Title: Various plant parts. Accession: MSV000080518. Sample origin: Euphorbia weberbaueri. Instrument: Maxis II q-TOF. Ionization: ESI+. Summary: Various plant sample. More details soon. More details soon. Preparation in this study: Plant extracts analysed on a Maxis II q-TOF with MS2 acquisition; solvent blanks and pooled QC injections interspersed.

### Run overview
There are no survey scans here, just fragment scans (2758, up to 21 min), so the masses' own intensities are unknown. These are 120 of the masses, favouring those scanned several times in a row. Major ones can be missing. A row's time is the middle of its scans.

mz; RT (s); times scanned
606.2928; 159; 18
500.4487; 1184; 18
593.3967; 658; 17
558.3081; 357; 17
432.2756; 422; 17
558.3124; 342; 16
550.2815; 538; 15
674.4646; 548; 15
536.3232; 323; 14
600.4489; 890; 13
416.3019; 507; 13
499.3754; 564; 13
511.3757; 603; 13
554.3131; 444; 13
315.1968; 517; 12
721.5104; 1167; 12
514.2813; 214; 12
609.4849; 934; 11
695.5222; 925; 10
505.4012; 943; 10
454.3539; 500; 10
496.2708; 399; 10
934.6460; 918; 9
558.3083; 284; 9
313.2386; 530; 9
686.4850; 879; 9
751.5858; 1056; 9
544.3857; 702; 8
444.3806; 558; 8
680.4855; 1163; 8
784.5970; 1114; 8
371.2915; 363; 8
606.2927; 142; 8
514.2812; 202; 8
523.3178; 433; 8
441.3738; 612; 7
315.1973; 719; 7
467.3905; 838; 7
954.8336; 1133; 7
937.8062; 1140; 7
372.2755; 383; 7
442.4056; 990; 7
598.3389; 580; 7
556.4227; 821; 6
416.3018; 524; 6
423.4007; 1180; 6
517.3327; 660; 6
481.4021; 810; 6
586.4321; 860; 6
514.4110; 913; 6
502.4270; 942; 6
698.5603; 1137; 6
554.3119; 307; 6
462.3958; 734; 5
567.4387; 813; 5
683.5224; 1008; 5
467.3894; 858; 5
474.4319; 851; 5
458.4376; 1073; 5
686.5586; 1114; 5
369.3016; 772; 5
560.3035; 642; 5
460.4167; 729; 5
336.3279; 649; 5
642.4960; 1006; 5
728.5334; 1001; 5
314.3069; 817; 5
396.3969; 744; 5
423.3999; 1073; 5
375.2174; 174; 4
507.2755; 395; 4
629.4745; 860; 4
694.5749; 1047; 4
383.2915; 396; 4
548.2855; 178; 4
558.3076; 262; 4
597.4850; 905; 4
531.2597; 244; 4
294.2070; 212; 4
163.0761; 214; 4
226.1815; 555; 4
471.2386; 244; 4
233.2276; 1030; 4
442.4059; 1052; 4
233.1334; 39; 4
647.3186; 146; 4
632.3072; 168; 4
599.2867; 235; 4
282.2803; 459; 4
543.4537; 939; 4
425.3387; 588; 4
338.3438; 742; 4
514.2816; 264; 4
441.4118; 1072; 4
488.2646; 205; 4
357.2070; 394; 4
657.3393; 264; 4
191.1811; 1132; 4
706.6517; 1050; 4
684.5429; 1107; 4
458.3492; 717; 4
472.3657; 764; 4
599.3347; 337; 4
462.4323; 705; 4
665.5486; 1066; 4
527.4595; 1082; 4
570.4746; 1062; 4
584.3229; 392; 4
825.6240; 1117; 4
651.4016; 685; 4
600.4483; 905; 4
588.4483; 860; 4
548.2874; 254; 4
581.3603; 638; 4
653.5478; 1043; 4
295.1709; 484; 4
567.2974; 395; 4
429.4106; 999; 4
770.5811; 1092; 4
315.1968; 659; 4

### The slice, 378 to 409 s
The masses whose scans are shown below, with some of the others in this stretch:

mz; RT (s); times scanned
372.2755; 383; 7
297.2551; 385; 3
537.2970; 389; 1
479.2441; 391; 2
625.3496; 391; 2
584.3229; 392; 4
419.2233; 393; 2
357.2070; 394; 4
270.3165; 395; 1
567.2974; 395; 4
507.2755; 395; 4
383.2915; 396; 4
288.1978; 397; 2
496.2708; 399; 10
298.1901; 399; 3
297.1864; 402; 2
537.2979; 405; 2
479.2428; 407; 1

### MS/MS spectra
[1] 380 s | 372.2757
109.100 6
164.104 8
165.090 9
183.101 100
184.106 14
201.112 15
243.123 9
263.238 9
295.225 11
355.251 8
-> Ranked ion formulas (unconfirmed): C20H38NO5+, score 0.76. Assuming C20H38NO5+: assigned product ions: 355.251 C20H35O5+, 295.225 C18H31O3+, 263.238 C18H31O+, 243.123 C12H19O5+, 201.112 C10H17O4+, 183.101 C10H15O3+, 165.090 C10H13O2+, 109.100 C8H13+.

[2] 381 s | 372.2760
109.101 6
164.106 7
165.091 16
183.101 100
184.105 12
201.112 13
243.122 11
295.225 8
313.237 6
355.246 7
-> Best ion formula, uncertain: C20H38NO5+. Another ion of the same compound would help confirm this.
Peak assignments: 109.101: C8H13+ | 164.106: C10H14NO+ | 165.091: C10H13O2+ | 183.101: C10H15O3+ | 201.112: C10H17O4+ | 243.122: C12H19O5+ | 295.225: C18H31O3+ (loss of C2H7NO2) | 313.237: C18H33O4+ (loss of C2H5NO) | 355.246: C20H35O5+ (loss of NH3)

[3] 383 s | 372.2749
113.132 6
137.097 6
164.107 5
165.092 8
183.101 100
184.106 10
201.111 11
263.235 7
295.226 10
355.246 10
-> Level 4: C20H38NO5+.
Peak assignments: 113.132: C8H17+ | 137.097: C9H13O+ | 164.107: C10H14NO+ | 165.092: C10H13O2+ | 183.101: C10H15O3+ | 201.111: C10H17O4+ | 263.235: C18H31O+ | 295.226: C18H31O3+ (loss of C2H7NO2) | 355.246: C20H35O5+ (loss of NH3)

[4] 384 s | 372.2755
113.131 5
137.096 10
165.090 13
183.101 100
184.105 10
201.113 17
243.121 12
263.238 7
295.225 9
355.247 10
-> Ranked ion formulas (unconfirmed): C20H38NO5+, score 0.85. The first would be C20H34O5 as [M+NH4]+. Assuming C20H38NO5+: assigned product ions: 355.247 C20H35O5+, 295.225 C18H31O3+, 263.238 C18H31O+, 243.121 C12H19O5+, 201.113 C10H17O4+, 183.101 C10H15O3+, 165.090 C10H13O2+, 137.096 C9H13O+, 113.131 C8H17+.

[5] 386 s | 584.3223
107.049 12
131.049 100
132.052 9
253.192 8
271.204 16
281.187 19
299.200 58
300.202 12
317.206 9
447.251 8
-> Ion C33H46NO8+, likely [M+NH4]+ of C33H42O8; structure open.
Peak assignments: 107.049: C7H7O+ | 131.049: C9H7O+ | 253.192: C19H25+ | 271.204: C19H27O+ | 281.187: C20H25O+ | 299.200: C20H27O2+ | 447.251: C29H35O4+

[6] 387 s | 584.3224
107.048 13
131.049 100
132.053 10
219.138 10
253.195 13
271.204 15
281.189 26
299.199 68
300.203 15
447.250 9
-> Ion C33H46NO8+, likely [M+NH4]+ of C33H42O8; structure open.
Peak assignments: 107.048: C7H7O+ | 131.049: C9H7O+ | 219.138: C14H19O2+ | 253.195: C19H25+ | 271.204: C19H27O+ | 281.189: C20H25O+ | 299.199: C20H27O2+ | 447.250: C29H35O4+

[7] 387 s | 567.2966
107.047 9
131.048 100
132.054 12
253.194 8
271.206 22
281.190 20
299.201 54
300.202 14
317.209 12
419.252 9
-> Comes out with scan 5, and the two masses fit one molecule, C33H42O8, as [M+NH4]+ there and [M+H]+ here. The ion is then C33H43O8+.
Peak assignments: 107.047: C7H7O+ | 131.048: C9H7O+ | 253.194: C19H25+ | 271.206: C19H27O+ | 281.190: C20H25O+ | 299.201: C20H27O2+ | 317.209: C20H29O3+

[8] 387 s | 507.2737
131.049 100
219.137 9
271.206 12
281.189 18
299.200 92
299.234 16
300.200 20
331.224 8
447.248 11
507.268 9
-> Ion C31H39O6+, likely [M+H]+ of C31H38O6; structure open.
Peak assignments: 131.049: C9H7O+ | 219.137: C14H19O2+ | 271.206: C19H27O+ | 281.189: C20H25O+ | 299.200: C20H27O2+ | 299.234: C21H31O+ | 331.224: C21H31O3+ | 447.248: C29H35O4+ (loss of C2H4O2) | 507.268: precursor

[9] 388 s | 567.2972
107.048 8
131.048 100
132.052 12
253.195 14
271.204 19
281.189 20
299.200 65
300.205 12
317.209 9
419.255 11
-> Appears at about the same time as scan 5, and together they fit one molecule, C33H42O8, as [M+NH4]+ there and [M+H]+ here. So this ion is probably C33H43O8+.
Peak assignments: 107.048: C7H7O+ | 131.048: C9H7O+ | 253.195: C19H25+ | 271.204: C19H27O+ | 281.189: C20H25O+ | 299.200: C20H27O2+ | 317.209: C20H29O3+ | 419.255: C28H35O3+

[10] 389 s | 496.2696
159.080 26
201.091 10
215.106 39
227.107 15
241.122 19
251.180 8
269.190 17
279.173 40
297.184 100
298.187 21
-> Ion C29H38NO6+, likely [M+NH4]+ of C29H34O6; structure open. Class: Prenol lipids.
Peak assignments: 159.080: C11H11O+ | 201.091: C13H13O2+ | 215.106: C14H15O2+ | 227.107: C15H15O2+ | 241.122: C16H17O2+ | 251.180: C19H23+ | 269.190: C19H25O+ | 279.173: C20H23O+ | 297.184: C20H25O2+

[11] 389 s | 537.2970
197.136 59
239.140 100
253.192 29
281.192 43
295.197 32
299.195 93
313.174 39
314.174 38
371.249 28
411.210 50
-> Ion formula C31H41N2O6+; adduct and structure open. Another ion of the same compound would help confirm this.
Peak assignments: 299.195: C15H27N2O4+ | 313.174: C15H25N2O5+ | 314.174: C19H24NO3+

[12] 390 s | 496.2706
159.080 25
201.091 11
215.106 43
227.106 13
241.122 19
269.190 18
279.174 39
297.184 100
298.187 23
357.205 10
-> Ion C29H38NO6+, likely [M+NH4]+ of C29H34O6; structure open. Class: Prenol lipids.
Peak assignments: 159.080: C11H11O+ | 201.091: C13H13O2+ | 215.106: C14H15O2+ | 227.106: C15H15O2+ | 241.122: C16H17O2+ | 269.190: C19H25O+ | 279.174: C20H23O+ | 297.184: C20H25O2+ | 357.205: C22H29O4+

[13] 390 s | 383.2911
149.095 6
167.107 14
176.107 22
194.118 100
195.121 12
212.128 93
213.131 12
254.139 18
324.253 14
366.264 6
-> Best ion formula, uncertain: C21H39N2O4+.
Peak assignments: 149.095: C10H13O+ | 167.107: C10H15O2+ | 176.107: C11H14NO+ | 194.118: C11H16NO2+ | 212.128: C11H18NO3+ | 254.139: C13H20NO4+ | 324.253: C19H34NO3+ (loss of C2H5NO) | 366.264: C21H36NO4+ (loss of NH3)

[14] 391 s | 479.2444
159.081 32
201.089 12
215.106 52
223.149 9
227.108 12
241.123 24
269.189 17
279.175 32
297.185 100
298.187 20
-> Ion formula C29H35O6+; adduct and structure open.
Peak assignments: 159.081: C11H11O+ | 201.089: C13H13O2+ | 215.106: C14H15O2+ | 223.149: C17H19+ | 227.108: C15H15O2+ | 241.123: C16H17O2+ | 269.189: C19H25O+ | 279.175: C20H23O+ | 297.185: C20H25O2+

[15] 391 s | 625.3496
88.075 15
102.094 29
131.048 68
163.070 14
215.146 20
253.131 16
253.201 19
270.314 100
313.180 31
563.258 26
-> Ion formula C35H49N2O8+; adduct and structure open. Another ion of the same compound would help confirm this.
Peak assignments: 88.075: C4H10NO+ | 131.048: C9H7O+ | 163.070: C5H11N2O4+ | 253.131: C16H17N2O+ | 270.314: C18H40N+ | 313.180: C20H25O3+

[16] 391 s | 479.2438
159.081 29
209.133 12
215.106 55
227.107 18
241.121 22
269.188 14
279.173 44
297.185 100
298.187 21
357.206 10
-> Ion formula C29H35O6+; adduct and structure open.
Peak assignments: 159.081: C11H11O+ | 209.133: C16H17+ | 215.106: C14H15O2+ | 227.107: C15H15O2+ | 241.121: C16H17O2+ | 269.188: C19H25O+ | 279.173: C20H23O+ | 297.185: C20H25O2+ | 357.206: C22H29O4+

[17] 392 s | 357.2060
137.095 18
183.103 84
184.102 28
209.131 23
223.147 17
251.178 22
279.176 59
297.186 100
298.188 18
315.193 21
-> Ion formula C22H29O4+; adduct and structure open.
Peak assignments: 137.095: C9H13O+ | 183.103: C10H15O3+ | 209.131: C16H17+ | 223.147: C17H19+ | 251.178: C19H23+ | 279.176: C20H23O+ (loss of C2H6O3) | 297.186: C20H25O2+ (loss of C2H4O2) | 315.193: C20H27O3+ (loss of C2H2O)

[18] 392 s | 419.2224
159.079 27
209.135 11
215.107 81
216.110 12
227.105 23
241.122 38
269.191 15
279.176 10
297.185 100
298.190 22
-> Ion C27H31O4+, likely [M+H]+ of C27H30O4; structure open.
Peak assignments: 159.079: C11H11O+ | 215.107: C14H15O2+ | 227.105: C15H15O2+ | 241.122: C16H17O2+ | 269.191: C19H25O+ | 279.176: C20H23O+ | 297.185: C20H25O2+

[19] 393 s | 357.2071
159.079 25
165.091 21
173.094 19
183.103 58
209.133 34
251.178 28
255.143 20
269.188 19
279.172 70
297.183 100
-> Ion formula C22H29O4+; adduct and structure open.
Peak assignments: 159.079: C11H11O+ | 165.091: C10H13O2+ | 173.094: C12H13O+ | 209.133: C16H17+ | 251.178: C19H23+ | 269.188: C19H25O+ (loss of C3H4O3) | 279.172: C20H23O+ (loss of C2H6O3) | 297.183: C20H25O2+ (loss of C2H4O2)

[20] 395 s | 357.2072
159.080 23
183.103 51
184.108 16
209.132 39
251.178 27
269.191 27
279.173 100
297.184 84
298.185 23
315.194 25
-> Ion formula C22H29O4+; adduct and structure open.
Peak assignments: 159.080: C11H11O+ | 183.103: C10H15O3+ | 209.132: C16H17+ | 251.178: C19H23+ | 269.191: C19H25O+ (loss of C3H4O3) | 279.173: C20H23O+ (loss of C2H6O3) | 297.184: C20H25O2+ (loss of C2H4O2) | 315.194: C20H27O3+ (loss of C2H2O)

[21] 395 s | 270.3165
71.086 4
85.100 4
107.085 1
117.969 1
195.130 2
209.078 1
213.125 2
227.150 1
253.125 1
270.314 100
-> Best ion formula, uncertain: C18H40N+.

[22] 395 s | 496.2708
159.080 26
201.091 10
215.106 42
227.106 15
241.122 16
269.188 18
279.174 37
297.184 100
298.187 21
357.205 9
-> Ion C29H38NO6+, likely [M+NH4]+ of C29H34O6; structure open. Class: Prenol lipids.
Peak assignments: 159.080: C11H11O+ | 201.091: C13H13O2+ | 215.106: C14H15O2+ | 227.106: C15H15O2+ | 241.122: C16H17O2+ | 269.188: C19H25O+ | 279.174: C20H23O+ | 297.184: C20H25O2+ | 357.205: C22H29O4+

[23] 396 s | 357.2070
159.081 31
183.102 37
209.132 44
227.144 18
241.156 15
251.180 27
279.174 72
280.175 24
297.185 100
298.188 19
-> Ion formula C22H29O4+; adduct and structure open.
Peak assignments: 159.081: C11H11O+ | 183.102: C10H15O3+ | 209.132: C16H17+ | 227.144: C16H19O+ | 241.156: C17H21O+ | 251.180: C19H23+ | 279.174: C20H23O+ (loss of C2H6O3) | 297.185: C20H25O2+ (loss of C2H4O2)

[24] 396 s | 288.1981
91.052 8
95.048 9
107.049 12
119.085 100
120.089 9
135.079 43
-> Ion C18H26NO2+, likely [M+NH4]+ of C18H22O2; structure open. Class: Benzene and substituted derivatives.
Peak assignments: 95.048: C6H7O+ | 107.049: C7H7O+ | 119.085: C9H11+ | 135.079: C9H11O+
Chance of each structure for C18H22O2 [M+NH4]+: 10% Dicumyl peroxide, CC(C)(OOC(C)(C)c1ccccc1)c1ccccc1 | 90% not listed

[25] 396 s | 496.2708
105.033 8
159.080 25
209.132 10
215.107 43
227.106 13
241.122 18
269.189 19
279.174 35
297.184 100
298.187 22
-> Ion C29H38NO6+, likely [M+NH4]+ of C29H34O6; structure open. Class: Prenol lipids.
Peak assignments: 105.033: C7H5O+ | 159.080: C11H11O+ | 209.132: C16H17+ | 215.107: C14H15O2+ | 227.106: C15H15O2+ | 241.122: C16H17O2+ | 269.189: C19H25O+ | 279.174: C20H23O+ | 297.184: C20H25O2+

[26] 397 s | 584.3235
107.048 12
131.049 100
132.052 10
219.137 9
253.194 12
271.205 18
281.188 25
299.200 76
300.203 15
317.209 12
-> Ion C33H46NO8+, likely [M+NH4]+ of C33H42O8; structure open.
Peak assignments: 107.048: C7H7O+ | 131.049: C9H7O+ | 219.137: C14H19O2+ | 253.194: C19H25+ | 271.205: C19H27O+ | 281.188: C20H25O+ | 299.200: C20H27O2+ | 317.209: C20H29O3+

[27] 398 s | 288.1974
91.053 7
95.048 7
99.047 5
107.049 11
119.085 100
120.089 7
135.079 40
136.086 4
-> Ion C18H26NO2+, likely [M+NH4]+ of C18H22O2; structure open. Class: Benzene and substituted derivatives.
Peak assignments: 91.053: C7H7+ | 95.048: C6H7O+ | 107.049: C7H7O+ | 119.085: C9H11+ | 135.079: C9H11O+
Chance of each structure for C18H22O2 [M+NH4]+: 10% Dicumyl peroxide, CC(C)(OOC(C)(C)c1ccccc1)c1ccccc1 | 90% not listed

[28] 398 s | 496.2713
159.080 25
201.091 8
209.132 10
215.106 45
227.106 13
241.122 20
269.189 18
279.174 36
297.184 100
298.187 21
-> Ion C29H38NO6+, likely [M+NH4]+ of C29H34O6; structure open. Class: Prenol lipids.
Peak assignments: 159.080: C11H11O+ | 201.091: C13H13O2+ | 209.132: C16H17+ | 215.106: C14H15O2+ | 227.106: C15H15O2+ | 241.122: C16H17O2+ | 269.189: C19H25O+ | 279.174: C20H23O+ | 297.184: C20H25O2+

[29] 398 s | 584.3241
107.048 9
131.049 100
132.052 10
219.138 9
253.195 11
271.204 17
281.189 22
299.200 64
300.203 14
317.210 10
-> Ion C33H46NO8+, likely [M+NH4]+ of C33H42O8; structure open.
Peak assignments: 107.048: C7H7O+ | 131.049: C9H7O+ | 219.138: C14H19O2+ | 253.195: C19H25+ | 271.204: C19H27O+ | 281.189: C20H25O+ | 299.200: C20H27O2+ | 317.210: C20H29O3+

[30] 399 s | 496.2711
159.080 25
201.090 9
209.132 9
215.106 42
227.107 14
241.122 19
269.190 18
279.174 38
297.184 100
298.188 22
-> Ion C29H38NO6+, likely [M+NH4]+ of C29H34O6; structure open. Class: Prenol lipids.
Peak assignments: 159.080: C11H11O+ | 201.090: C13H13O2+ | 209.132: C16H17+ | 215.106: C14H15O2+ | 227.107: C15H15O2+ | 241.122: C16H17O2+ | 269.190: C19H25O+ | 279.174: C20H23O+ | 297.184: C20H25O2+

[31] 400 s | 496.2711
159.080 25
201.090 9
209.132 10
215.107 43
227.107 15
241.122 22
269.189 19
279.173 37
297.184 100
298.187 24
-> Ion C29H38NO6+, likely [M+NH4]+ of C29H34O6; structure open. Class: Prenol lipids.
Peak assignments: 159.080: C11H11O+ | 201.090: C13H13O2+ | 209.132: C16H17+ | 215.107: C14H15O2+ | 227.107: C15H15O2+ | 241.122: C16H17O2+ | 269.189: C19H25O+ | 279.173: C20H23O+ | 297.184: C20H25O2+

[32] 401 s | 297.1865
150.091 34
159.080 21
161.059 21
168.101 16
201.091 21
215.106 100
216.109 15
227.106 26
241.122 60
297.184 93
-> Ion formula C20H25O2+; adduct and structure open.
Peak assignments: 159.080: C11H11O+ | 161.059: C10H9O2+ | 201.091: C13H13O2+ (loss of C7H12) | 215.106: C14H15O2+ (loss of C6H10) | 227.106: C15H15O2+ (loss of C5H10) | 241.122: C16H17O2+ (loss of C4H8) | 297.184: precursor

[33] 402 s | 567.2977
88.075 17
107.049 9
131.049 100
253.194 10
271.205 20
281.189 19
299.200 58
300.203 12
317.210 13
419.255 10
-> This mass peaks at the same time as that of scan 5, and the two masses fit one molecule, C33H42O8, as [M+NH4]+ there and [M+H]+ here. So this ion is probably C33H43O8+.
Peak assignments: 107.049: C7H7O+ | 131.049: C9H7O+ | 253.194: C19H25+ | 271.205: C19H27O+ | 281.189: C20H25O+ | 299.200: C20H27O2+ | 317.210: C20H29O3+ | 419.255: C28H35O3+

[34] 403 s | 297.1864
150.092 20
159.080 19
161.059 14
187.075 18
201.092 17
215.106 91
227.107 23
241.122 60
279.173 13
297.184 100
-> Ion formula C20H25O2+; adduct and structure open.
Peak assignments: 159.080: C11H11O+ | 161.059: C10H9O2+ | 187.075: C12H11O2+ | 201.092: C13H13O2+ (loss of C7H12) | 215.106: C14H15O2+ (loss of C6H10) | 227.107: C15H15O2+ (loss of C5H10) | 241.122: C16H17O2+ (loss of C4H8) | 279.173: C20H23O+ (loss of H2O) | 297.184: precursor

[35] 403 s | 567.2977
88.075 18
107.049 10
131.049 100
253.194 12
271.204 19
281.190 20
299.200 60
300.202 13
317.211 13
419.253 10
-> This mass peaks at the same time as that of scan 5, and together they fit one molecule, C33H42O8, as [M+NH4]+ there and [M+H]+ here. So this ion is probably C33H43O8+.
Peak assignments: 107.049: C7H7O+ | 131.049: C9H7O+ | 253.194: C19H25+ | 271.204: C19H27O+ | 281.190: C20H25O+ | 299.200: C20H27O2+ | 317.211: C20H29O3+ | 419.253: C28H35O3+

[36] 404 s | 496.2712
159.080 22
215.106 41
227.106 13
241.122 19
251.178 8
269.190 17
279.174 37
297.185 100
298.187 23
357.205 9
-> Ion C29H38NO6+, likely [M+NH4]+ of C29H34O6; structure open. Class: Prenol lipids.
Peak assignments: 159.080: C11H11O+ | 215.106: C14H15O2+ | 227.106: C15H15O2+ | 241.122: C16H17O2+ | 251.178: C19H23+ | 269.190: C19H25O+ | 279.174: C20H23O+ | 297.185: C20H25O2+ | 357.205: C22H29O4+

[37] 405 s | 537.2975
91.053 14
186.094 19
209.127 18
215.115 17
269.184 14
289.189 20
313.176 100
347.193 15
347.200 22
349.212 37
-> Ion formula C31H41N2O6+; adduct and structure open. Another ion of the same compound would help confirm this.
Peak assignments: 91.053: C7H7+ | 209.127: C11H17N2O2+ | 269.184: C14H25N2O3+ | 289.189: C17H25N2O2+ | 347.193: C19H27N2O4+ | 347.200: C24H27O2+

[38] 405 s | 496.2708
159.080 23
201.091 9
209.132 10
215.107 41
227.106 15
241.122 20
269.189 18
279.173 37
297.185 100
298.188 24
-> Ion C29H38NO6+, likely [M+NH4]+ of C29H34O6; structure open. Class: Prenol lipids.
Peak assignments: 159.080: C11H11O+ | 201.091: C13H13O2+ | 209.132: C16H17+ | 215.107: C14H15O2+ | 227.106: C15H15O2+ | 241.122: C16H17O2+ | 269.189: C19H25O+ | 279.173: C20H23O+ | 297.185: C20H25O2+

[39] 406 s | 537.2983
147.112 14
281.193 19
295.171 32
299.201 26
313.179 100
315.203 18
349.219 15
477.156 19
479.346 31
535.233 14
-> Ion formula C31H41N2O6+; adduct and structure open. Another ion of the same compound would help confirm this.
Peak assignments: 147.112: C6H15N2O2+ | 295.171: C20H23O2+ | 299.201: C20H27O2+ | 313.179: C20H25O3+ | 349.219: C24H29O2+

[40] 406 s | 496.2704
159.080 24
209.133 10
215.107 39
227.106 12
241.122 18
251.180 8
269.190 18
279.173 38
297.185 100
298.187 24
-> Ion C29H38NO6+, likely [M+NH4]+ of C29H34O6; structure open. Class: Prenol lipids.
Peak assignments: 159.080: C11H11O+ | 209.133: C16H17+ | 215.107: C14H15O2+ | 227.106: C15H15O2+ | 241.122: C16H17O2+ | 251.180: C19H23+ | 269.190: C19H25O+ | 279.173: C20H23O+ | 297.185: C20H25O2+

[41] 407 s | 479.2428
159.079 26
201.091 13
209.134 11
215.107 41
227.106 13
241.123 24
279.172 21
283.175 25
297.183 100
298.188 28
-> Ion formula C29H35O6+; adduct and structure open.
Peak assignments: 159.079: C11H11O+ | 201.091: C13H13O2+ | 209.134: C16H17+ | 215.107: C14H15O2+ | 227.106: C15H15O2+ | 241.123: C16H17O2+ | 279.172: C20H23O+ | 297.183: C20H25O2+

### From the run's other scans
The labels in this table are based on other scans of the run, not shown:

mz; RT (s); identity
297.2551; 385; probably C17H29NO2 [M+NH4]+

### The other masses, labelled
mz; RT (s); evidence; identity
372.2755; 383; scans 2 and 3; tentatively C20H38NO5+
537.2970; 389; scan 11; probably C31H41N2O6+
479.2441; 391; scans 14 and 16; C29H35O6+
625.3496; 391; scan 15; probably C35H49N2O8+
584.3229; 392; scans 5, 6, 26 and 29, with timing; probably [M+NH4]+ of the molecule that gives 567.2974 (C33H42O8)
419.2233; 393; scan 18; probably C27H30O4 [M+H]+
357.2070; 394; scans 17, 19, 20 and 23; C22H29O4+
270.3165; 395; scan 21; tentatively C18H40N+
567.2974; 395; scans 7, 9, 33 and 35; probably C33H42O8 [M+H]+
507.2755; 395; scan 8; probably C31H38O6 [M+H]+
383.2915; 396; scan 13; tentatively C21H39N2O4+
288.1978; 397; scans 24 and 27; probably C18H22O2 [M+NH4]+
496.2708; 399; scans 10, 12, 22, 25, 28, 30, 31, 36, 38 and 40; probably C29H34O6 [M+NH4]+
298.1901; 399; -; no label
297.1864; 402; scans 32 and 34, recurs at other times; C20H25O2+ (perhaps background, or a peak's tail)
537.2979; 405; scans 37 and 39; probably C31H41N2O6+
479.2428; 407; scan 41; C29H35O6+

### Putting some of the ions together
- At 395 s, 2 masses probably come from one molecule, C33H42O8: 567.2974 [M+H]+ and 584.3229 [M+NH4]+.